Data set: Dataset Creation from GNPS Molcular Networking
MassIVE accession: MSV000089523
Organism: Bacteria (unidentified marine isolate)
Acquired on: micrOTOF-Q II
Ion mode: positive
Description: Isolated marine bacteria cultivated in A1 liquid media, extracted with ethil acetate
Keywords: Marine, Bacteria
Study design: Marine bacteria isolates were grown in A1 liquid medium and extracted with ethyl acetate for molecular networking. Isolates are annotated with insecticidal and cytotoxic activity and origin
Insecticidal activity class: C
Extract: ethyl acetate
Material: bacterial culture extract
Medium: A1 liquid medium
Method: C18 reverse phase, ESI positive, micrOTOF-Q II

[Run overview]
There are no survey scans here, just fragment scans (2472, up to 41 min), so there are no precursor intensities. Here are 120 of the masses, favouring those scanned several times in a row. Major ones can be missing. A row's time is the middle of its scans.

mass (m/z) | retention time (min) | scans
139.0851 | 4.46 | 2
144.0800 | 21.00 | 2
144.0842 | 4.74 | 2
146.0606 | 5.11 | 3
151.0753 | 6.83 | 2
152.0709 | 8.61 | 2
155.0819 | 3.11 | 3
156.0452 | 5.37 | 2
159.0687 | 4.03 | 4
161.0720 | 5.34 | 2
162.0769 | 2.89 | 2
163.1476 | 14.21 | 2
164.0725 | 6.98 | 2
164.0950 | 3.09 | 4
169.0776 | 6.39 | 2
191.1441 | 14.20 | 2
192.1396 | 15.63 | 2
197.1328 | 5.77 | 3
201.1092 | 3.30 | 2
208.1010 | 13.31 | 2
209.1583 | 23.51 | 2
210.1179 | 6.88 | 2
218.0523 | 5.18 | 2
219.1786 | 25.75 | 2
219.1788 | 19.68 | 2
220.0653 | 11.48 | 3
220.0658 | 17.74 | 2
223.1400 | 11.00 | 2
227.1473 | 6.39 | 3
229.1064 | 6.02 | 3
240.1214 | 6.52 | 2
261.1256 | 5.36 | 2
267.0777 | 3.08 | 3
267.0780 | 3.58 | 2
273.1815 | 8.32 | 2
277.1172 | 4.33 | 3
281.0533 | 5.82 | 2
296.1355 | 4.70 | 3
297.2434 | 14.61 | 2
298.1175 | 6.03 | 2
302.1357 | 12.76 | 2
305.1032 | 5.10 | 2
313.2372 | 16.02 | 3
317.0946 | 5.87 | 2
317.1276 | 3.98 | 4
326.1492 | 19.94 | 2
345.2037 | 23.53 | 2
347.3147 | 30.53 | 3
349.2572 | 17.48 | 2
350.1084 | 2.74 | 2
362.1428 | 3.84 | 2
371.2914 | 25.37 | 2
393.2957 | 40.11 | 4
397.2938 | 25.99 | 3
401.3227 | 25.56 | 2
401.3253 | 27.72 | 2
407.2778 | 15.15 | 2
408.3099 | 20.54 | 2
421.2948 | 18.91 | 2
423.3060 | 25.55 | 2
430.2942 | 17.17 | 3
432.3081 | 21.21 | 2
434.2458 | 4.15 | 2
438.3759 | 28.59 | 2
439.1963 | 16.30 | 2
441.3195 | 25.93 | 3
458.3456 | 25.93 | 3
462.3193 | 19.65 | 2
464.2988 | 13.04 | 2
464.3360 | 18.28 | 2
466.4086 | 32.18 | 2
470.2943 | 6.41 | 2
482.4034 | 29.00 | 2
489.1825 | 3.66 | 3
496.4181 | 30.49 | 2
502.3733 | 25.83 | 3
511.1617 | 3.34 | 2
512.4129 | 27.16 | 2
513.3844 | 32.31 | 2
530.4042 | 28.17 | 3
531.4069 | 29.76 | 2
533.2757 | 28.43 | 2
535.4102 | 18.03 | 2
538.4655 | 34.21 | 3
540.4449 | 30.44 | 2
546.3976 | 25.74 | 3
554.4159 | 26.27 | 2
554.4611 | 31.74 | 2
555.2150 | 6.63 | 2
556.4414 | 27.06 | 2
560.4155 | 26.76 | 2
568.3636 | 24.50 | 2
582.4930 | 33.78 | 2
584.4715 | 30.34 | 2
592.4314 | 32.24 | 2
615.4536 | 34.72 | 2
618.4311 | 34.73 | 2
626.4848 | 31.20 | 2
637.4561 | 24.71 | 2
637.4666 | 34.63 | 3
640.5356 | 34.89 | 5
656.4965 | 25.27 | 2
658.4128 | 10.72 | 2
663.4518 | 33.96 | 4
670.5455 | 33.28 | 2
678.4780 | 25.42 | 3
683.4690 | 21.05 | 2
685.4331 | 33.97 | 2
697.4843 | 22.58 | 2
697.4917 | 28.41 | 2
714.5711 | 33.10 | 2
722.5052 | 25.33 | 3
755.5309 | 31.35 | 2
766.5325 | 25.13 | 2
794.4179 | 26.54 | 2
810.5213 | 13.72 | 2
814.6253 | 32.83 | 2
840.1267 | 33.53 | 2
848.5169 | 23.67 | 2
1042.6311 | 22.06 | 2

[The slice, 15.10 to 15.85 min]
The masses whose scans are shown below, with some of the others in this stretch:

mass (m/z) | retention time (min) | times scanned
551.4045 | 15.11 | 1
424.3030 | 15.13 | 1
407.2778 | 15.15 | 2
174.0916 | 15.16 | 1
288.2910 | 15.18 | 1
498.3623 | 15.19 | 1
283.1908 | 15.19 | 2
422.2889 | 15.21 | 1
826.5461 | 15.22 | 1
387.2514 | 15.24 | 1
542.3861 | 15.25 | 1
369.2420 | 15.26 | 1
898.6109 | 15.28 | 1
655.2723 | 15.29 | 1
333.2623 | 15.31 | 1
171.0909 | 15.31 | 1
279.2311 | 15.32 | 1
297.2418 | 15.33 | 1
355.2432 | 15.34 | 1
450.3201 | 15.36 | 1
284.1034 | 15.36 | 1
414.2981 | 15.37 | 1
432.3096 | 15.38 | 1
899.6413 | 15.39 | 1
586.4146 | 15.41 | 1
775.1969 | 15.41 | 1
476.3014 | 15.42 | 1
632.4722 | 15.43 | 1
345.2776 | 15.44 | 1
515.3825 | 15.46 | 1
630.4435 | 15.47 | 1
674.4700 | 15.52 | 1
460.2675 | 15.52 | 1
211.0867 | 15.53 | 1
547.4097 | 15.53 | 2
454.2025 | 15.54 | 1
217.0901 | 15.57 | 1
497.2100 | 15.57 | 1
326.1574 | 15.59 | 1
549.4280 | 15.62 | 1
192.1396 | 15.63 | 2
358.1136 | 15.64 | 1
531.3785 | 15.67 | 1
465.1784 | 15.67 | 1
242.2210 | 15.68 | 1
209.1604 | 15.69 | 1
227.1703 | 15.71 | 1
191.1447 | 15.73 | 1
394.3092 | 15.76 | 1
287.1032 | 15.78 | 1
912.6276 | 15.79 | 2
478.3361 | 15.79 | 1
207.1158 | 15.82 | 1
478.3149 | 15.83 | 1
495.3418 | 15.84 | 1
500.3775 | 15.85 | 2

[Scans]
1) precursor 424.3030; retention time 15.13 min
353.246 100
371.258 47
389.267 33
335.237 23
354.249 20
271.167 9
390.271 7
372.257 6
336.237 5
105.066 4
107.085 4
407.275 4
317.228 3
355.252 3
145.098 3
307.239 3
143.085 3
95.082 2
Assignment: Likely 7-Ketodeoxycholic acid, CC(CCC(=O)O)C1CCC2C3C(=O)CC4CC(O)CCC4(C)C3CC(O)C12C or a close isomer (C24H38O5, [M+NH4]+). (p = 0.85). Class: Steroids and steroid derivatives.
Assigned peaks: 335.237: C24H31O+; 353.246: C24H33O2+; 371.258: C24H35O3+ loss of 2 H2O + NH3; 389.267: C24H37O4+ loss of H2O + NH3
Candidates for C24H38O5 [M+NH4]+, with the chance of each: 7-Ketodeoxycholic acid, CC(CCC(=O)O)C1CCC2C3C(=O)CC4CC(O)CCC4(C)C3CC(O)C12C (0.47); something else (0.53)

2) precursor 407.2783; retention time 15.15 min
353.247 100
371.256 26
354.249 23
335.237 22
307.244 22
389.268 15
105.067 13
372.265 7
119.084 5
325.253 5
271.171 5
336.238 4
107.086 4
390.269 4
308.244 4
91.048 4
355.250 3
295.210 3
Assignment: Elutes with scan 1, and the two masses fit one molecule, C24H38O5, as [M+NH4]+ there and [M+H]+ here. Without that clue: [M+H]+ of C24H38O5; best candidate, uncertain: 3-alpha-7-beta-12-keto, CC(CCC(=O)O)C1CCC2C3C(O)CC4CC(O)CCC4(C)C3CC(=O)C12C. (p = 0.62). Class: Steroids and steroid derivatives.
Assigned peaks: 107.086: C8H11+; 119.084: C9H11+; 325.253: C23H33O+; 335.237: C24H31O+; 353.247: C24H33O2+ loss of 3 H2O; 371.256: C24H35O3+ loss of 2 H2O; 389.268: C24H37O4+ loss of H2O
Candidates for C24H38O5 [M+H]+, with the chance of each: 3-alpha-7-beta-12-keto, CC(CCC(=O)O)C1CCC2C3C(O)CC4CC(O)CCC4(C)C3CC(=O)C12C (0.62); 3alpha,12beta-Dihydroxy-11-oxo-5beta-cholan-24-oic Acid, CC(CCC(=O)O)C1CCC2C3CCC4CC(O)CCC4(C)C3C(=O)C(O)C12C (0.04); 3alpha,9alpha-Dihydroxy-11-oxo-5beta-cholan-24-oic Acid, CC(CCC(=O)O)C1CCC2C3CCC4CC(O)CCC4(C)C3(O)C(=O)CC12C (0.03); CC(CCC(=O)O)C1CCC2C3C(O)C(=O)C4CC(O)CCC4(C)C3CCC12C (0.03); something else (0.28)

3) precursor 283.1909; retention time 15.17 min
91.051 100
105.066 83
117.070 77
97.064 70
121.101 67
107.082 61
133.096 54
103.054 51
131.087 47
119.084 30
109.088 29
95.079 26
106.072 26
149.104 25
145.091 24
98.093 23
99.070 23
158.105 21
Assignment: Best ion formula, uncertain: C16H27O4+. Much of the strong signal is not assigned to this ion.

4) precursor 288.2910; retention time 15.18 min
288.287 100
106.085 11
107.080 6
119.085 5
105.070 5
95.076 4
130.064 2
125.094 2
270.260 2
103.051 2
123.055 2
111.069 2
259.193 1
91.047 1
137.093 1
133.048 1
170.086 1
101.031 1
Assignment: Best ion formula, uncertain: C17H38NO2+. A better scan would help confirm this.

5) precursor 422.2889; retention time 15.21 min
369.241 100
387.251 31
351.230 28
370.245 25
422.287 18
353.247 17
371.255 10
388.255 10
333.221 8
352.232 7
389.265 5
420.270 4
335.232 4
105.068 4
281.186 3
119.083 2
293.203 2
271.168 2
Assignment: Ion C24H40NO5+, likely [M+NH4]+ of C24H36O5; structure open. (p = 0.97).
Assigned peaks: 333.221: C24H29O+; 351.230: C24H31O2+; 369.241: C24H33O3+ loss of 2 H2O + NH3; 387.251: C24H35O4+ loss of H2O + NH3; 422.287: precursor
Candidates for C24H36O5 [M+NH4]+, with the chance of each: 3a-7,12-diketo-cholanic-acid, CC(CCC(=O)O)C1CCC2C3C(=O)CC4CC(O)CCC4(C)C3CC(=O)C12C (0.15); 3alpha,12alpha-Dihydroxy-6-oxo-5beta-chol-7-en-24-oic Acid, CC(CCC(=O)O)C1CCC2C3=CC(=O)C4CC(O)CCC4(C)C3CC(O)C21C (0.06); 6,7-diketolithocholic acid, CC(CCC(=O)O)C1CCC2C3C(=O)C(=O)C4CC(O)CCC4(C)C3CCC12C (0.05); something else (0.74)

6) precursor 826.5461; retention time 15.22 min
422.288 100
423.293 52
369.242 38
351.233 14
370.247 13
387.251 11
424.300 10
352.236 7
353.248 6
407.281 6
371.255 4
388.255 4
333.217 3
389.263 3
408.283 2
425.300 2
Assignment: Comes out with scan 5, and together they fit one molecule, C24H36O5, as [M+NH4]+ there and [2M+NH4]+ here. The ion is then C48H76NO10+.
Assigned peaks: 353.248: C24H33O2+; 369.242: C24H33O3+; 371.255: C24H35O3+; 387.251: C24H35O4+; 422.288: C24H40NO5+; 423.293: C21H43O8+

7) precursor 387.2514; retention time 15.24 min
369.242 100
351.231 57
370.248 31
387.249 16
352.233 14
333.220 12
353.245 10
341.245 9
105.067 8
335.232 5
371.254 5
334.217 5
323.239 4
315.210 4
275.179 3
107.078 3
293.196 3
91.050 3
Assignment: Elutes with scan 5, and the two masses fit one molecule, C24H36O5, as [M+NH4]+ there and [M+H-H2O]+ here. So this ion is probably C24H35O4+.
Assigned peaks: 333.220: C24H29O+ loss of 3 H2O; 341.245: C23H33O2+ loss of CH2O2; 351.231: C24H31O2+ loss of 2 H2O; 369.242: C24H33O3+ loss of H2O; 387.249: precursor

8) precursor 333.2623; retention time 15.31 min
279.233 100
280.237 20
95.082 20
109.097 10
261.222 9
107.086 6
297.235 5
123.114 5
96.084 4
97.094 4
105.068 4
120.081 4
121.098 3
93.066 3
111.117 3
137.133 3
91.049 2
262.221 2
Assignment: Tentatively 11,12,13-trihydroxyoctadecanoic acid, CCCCCC(O)C(O)C(O)CCCCCCCCCC(=O)O or a related isomer (C18H36O5, [M+H]+). (p = 0.51).
Assigned peaks: 107.086: C8H11+; 261.222: C18H29O+; 279.233: C18H31O2+ loss of 3 H2O

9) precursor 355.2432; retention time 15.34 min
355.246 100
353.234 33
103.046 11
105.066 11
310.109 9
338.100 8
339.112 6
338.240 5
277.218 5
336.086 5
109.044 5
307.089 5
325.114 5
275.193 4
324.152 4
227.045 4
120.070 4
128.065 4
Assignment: Elutes with scan 8, and the two masses fit one molecule, C18H36O5, as [M+H]+ there and [M+Na]+ here. So this ion is probably C18H36NaO5+.

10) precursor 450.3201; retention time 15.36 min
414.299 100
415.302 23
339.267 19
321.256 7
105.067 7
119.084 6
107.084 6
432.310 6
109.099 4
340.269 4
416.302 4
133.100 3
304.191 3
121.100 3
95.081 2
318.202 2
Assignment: Composition C26H44NO5+; not identified further. (p = 1.00). Class: Steroids and steroid derivatives.
Assigned peaks: 107.084: C8H11+; 109.099: C8H13+; 119.084: C9H11+; 321.256: C24H33+; 339.267: C24H35O+; 414.299: C26H40NO3+ loss of 2 H2O; 432.310: C26H42NO4+ loss of H2O

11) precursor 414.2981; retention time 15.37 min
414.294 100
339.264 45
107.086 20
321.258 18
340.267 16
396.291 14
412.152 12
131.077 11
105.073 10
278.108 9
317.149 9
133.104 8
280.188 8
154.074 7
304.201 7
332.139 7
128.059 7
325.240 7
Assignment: Best ion formula, uncertain: C26H40NO3+. Another ion of the same compound would help confirm this.

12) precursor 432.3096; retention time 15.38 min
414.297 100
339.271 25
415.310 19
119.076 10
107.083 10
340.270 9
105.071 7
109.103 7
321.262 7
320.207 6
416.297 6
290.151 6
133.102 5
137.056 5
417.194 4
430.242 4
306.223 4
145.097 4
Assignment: Composition C26H42NO4+; not identified further. May be an in-source fragment. (p = 0.98).
Assigned peaks: 133.102: C10H13+; 414.297: C26H40NO3+ loss of H2O

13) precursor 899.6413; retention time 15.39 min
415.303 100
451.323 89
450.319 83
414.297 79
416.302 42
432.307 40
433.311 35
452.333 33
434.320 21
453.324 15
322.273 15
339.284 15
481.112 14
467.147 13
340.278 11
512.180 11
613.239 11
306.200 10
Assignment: Composition C52H87N2O10+; not identified further. (p = 1.00).
Assigned peaks: 322.273: C20H36NO2+; 339.284: C21H39O3+; 414.297: C26H40NO3+; 415.303: C23H43O6+; 432.307: C26H42NO4+; 450.319: C26H44NO5+; 453.324: C32H41N2+

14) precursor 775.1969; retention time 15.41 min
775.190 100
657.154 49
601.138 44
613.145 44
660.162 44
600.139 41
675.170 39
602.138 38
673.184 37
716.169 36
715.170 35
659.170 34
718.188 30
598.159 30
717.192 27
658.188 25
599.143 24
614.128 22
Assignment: Neutral losses: C2H4O2 to 715.170, C6H10O5 to 613.145. Formula: undetermined. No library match.

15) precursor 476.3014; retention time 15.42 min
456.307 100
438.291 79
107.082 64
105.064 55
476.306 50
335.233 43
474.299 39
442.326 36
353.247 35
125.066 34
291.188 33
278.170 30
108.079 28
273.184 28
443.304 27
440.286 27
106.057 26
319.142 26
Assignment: Low-mass fragments fit 105.064 C3H9N2O2+. Formula: undetermined. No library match.

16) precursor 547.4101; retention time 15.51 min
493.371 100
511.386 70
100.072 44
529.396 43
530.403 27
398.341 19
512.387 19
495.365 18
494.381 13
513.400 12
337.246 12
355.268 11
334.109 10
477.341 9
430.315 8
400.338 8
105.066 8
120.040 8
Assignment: Neutral losses: H2O to 529.396, 2 H2O to 511.386. Formula: undetermined. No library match.

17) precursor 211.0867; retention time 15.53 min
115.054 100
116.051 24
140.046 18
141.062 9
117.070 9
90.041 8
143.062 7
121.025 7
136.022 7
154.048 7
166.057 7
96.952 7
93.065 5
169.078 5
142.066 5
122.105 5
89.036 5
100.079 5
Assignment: Formula candidates: C13H11N2O+, score 0.09. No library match.

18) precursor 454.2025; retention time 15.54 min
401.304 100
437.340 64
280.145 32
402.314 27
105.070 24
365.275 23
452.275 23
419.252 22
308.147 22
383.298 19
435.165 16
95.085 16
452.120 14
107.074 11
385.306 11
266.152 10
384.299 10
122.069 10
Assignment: Formula: undetermined. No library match.

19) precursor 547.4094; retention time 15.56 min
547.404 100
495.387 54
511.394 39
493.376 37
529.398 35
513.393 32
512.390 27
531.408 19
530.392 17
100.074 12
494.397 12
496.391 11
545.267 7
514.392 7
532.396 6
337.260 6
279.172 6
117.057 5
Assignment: Best ion formula, uncertain: C32H55N2O5+.

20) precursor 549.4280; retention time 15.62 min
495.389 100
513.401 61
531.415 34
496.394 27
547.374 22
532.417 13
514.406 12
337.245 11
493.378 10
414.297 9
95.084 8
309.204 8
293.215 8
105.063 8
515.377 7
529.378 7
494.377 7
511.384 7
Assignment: Best ion formula, uncertain: C32H57N2O5+. (p = 0.61).
Assigned peaks: 95.084: C7H11+; 309.204: C18H29O4+; 337.245: C19H33N2O3+; 494.377: C29H52NO5+ loss of C3H5N; 495.389: C32H51N2O2+ loss of 3 H2O; 513.401: C32H53N2O3+ loss of 2 H2O; 515.377: C31H51N2O4+; 531.415: C32H55N2O4+ loss of H2O
Candidates for C32H56N2O5 [M+H]+, with the chance of each: CCCCCCCC(O)CCCCCCC(C(=O)O)C(O)C1CCC2C(CC3=CCNC(N)=C3)CCC2(O)C1 (0.14); CCOC(=O)C(CCCCN)NC(=O)CCC(C)C1CCC2C3C(O)CC4CC(O)CCC4(C)C3CCC12C (0.03); something else (0.83)

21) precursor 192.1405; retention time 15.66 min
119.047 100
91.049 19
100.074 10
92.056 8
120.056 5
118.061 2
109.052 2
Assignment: [M+H]+ of C12H17NO, probably DEET, CCN(CC)C(=O)c1cccc(C)c1. (p = 0.83).
Assigned peaks: 100.074: C5H10NO+ from *C(=O)N(CC)CC; 119.047: C8H7O+ from *C(=O)c1cccc(C)c1
Candidates for C12H17NO [M+H]+, with the chance of each: DEET, CCN(CC)C(=O)c1cccc(C)c1 (0.83); something else (0.17)

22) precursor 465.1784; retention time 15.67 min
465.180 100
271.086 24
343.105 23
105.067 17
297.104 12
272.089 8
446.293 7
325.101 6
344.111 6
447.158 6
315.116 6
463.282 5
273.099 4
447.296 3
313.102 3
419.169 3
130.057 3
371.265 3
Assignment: Neutral losses: CH2O2 to 419.169. Formula: undetermined. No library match.

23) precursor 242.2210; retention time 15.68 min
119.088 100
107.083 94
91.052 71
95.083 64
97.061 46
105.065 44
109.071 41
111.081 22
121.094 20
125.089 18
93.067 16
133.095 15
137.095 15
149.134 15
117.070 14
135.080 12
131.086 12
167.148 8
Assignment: Formula: undetermined. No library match.

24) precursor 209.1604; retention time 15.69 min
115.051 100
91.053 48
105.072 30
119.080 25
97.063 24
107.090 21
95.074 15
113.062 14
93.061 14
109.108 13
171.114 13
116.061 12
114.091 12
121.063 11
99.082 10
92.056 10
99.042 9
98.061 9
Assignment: Formula: undetermined. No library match.

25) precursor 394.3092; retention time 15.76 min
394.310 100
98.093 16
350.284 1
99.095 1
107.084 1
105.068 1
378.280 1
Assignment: Composition C27H40NO+; not identified further.

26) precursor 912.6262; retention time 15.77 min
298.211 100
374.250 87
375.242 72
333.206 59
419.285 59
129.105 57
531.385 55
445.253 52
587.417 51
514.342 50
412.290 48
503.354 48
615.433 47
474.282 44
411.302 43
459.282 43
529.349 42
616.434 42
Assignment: Best ion formula, uncertain: C52H86N3O10+. Another ion of the same compound would help confirm this. (p = 0.52).
Assigned peaks: 298.211: C15H28N3O3+; 333.206: C20H29O4+; 375.242: C25H31N2O+

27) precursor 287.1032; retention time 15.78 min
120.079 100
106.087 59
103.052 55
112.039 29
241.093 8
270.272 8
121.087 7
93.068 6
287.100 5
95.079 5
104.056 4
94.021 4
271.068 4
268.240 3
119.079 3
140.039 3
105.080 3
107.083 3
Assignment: Best ion formula, uncertain: C15H15N2O4+. (p = 0.67).
Assigned peaks: 103.052: C8H7+ loss of C7H8N2O4; 112.039: C5H6NO2+ loss of C10H9NO2; 120.079: C8H10N+ loss of C7H5NO4; 287.100: precursor
Candidates, with the chance of each: O=C(NC(Cc1ccccc1)C(=O)O)c1ncccc1O as [M+H]+ (0.31); O=C(CCc1cc(O)no1)NC(Cc1ccccc1)C(=O)O as [M+H-H2O]+ (0.06); something else (0.63)

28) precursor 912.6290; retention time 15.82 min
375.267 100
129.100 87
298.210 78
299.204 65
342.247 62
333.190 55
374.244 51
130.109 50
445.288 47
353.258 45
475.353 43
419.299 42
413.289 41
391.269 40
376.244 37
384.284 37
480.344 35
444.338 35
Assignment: Best ion formula, uncertain: C52H86N3O10+. Another ion of the same compound would help confirm this. (p = 0.71).
Assigned peaks: 129.100: C6H13N2O+; 298.210: C15H28N3O3+; 333.190: C16H29O7+; 353.258: C23H33N2O+; 375.267: C27H35O+; 419.299: C22H43O7+

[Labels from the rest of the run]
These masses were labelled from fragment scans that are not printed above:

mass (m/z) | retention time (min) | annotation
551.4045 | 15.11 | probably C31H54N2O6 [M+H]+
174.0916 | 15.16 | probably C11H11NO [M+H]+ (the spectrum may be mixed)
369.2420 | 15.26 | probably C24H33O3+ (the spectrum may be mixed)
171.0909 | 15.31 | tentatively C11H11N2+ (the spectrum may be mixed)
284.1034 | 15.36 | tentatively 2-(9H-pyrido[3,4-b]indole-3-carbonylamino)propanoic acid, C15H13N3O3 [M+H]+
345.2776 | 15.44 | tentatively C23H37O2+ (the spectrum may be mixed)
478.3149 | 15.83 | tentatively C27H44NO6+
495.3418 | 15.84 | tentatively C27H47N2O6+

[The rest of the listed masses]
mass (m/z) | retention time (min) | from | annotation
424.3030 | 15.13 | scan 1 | likely 7-Ketodeoxycholic acid or an isomer, C24H38O5 [M+NH4]+
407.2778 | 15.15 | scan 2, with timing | tentatively 3-alpha-7-beta-12-keto, C24H38O5 [M+H]+, though it may just be [M+H]+ of the molecule that gives 424.3030 (likely 7-Ketodeoxycholic acid or an isomer)
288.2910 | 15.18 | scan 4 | tentatively C17H38NO2+
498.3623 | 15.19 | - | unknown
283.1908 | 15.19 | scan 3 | tentatively C16H27O4+ (the spectrum may be mixed)
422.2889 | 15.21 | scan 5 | probably C24H36O5 [M+NH4]+
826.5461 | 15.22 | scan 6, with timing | probably [2M+NH4]+ of the molecule that gives 422.2889 (C24H36O5)
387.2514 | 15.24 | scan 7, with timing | probably [M+H-H2O]+ of the molecule that gives 422.2889 (C24H36O5)
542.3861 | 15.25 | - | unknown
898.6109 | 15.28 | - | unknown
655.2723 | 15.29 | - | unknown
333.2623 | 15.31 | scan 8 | tentatively 11,12,13-trihydroxyoctadecanoic acid or an isomer, C18H36O5 [M+H]+
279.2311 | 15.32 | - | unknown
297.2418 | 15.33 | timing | probably [M+H-2H2O]+ of the molecule that gives 333.2623 (tentatively 11,12,13-trihydroxyoctadecanoic acid or an isomer)
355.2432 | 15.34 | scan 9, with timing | probably [M+Na]+ of the molecule that gives 333.2623 (tentatively 11,12,13-trihydroxyoctadecanoic acid or an isomer)
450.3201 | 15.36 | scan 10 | C26H44NO5+
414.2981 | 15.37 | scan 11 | tentatively C26H40NO3+
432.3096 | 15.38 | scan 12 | C26H42NO4+
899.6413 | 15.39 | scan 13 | C52H87N2O10+
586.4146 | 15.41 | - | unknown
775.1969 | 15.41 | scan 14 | unknown
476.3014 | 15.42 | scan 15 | unknown
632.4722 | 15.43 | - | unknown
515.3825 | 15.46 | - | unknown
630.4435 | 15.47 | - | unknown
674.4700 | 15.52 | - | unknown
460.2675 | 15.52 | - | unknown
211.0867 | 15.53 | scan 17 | unknown
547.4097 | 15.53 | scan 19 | tentatively C32H55N2O5+
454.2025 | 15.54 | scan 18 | unknown
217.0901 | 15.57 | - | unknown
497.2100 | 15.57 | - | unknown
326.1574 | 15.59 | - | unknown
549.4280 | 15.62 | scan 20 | tentatively C32H57N2O5+
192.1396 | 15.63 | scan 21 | likely DEET, C12H17NO [M+H]+
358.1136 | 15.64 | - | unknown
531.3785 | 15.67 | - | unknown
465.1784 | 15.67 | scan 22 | unknown
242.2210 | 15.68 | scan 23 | unknown
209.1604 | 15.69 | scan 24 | unknown
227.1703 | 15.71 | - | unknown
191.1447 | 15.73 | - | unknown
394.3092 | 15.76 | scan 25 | probably C27H40NO+
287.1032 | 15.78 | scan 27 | tentatively C15H15N2O4+
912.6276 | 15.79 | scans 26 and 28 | tentatively C52H86N3O10+
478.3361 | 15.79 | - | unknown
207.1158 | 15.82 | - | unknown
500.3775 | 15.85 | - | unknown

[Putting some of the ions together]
- At 15.21 min, 3 masses probably come from one molecule, C24H36O5: 422.2889 [M+NH4]+, 387.2514 [M+H-H2O]+ and 826.5461 [2M+NH4]+.
- At 15.31 min, 3 masses probably come from one molecule, tentatively 11,12,13-trihydroxyoctadecanoic acid or an isomer (C18H36O5): 333.2623 [M+H]+, 355.2432 [M+Na]+ and 297.2418 [M+H-2H2O]+.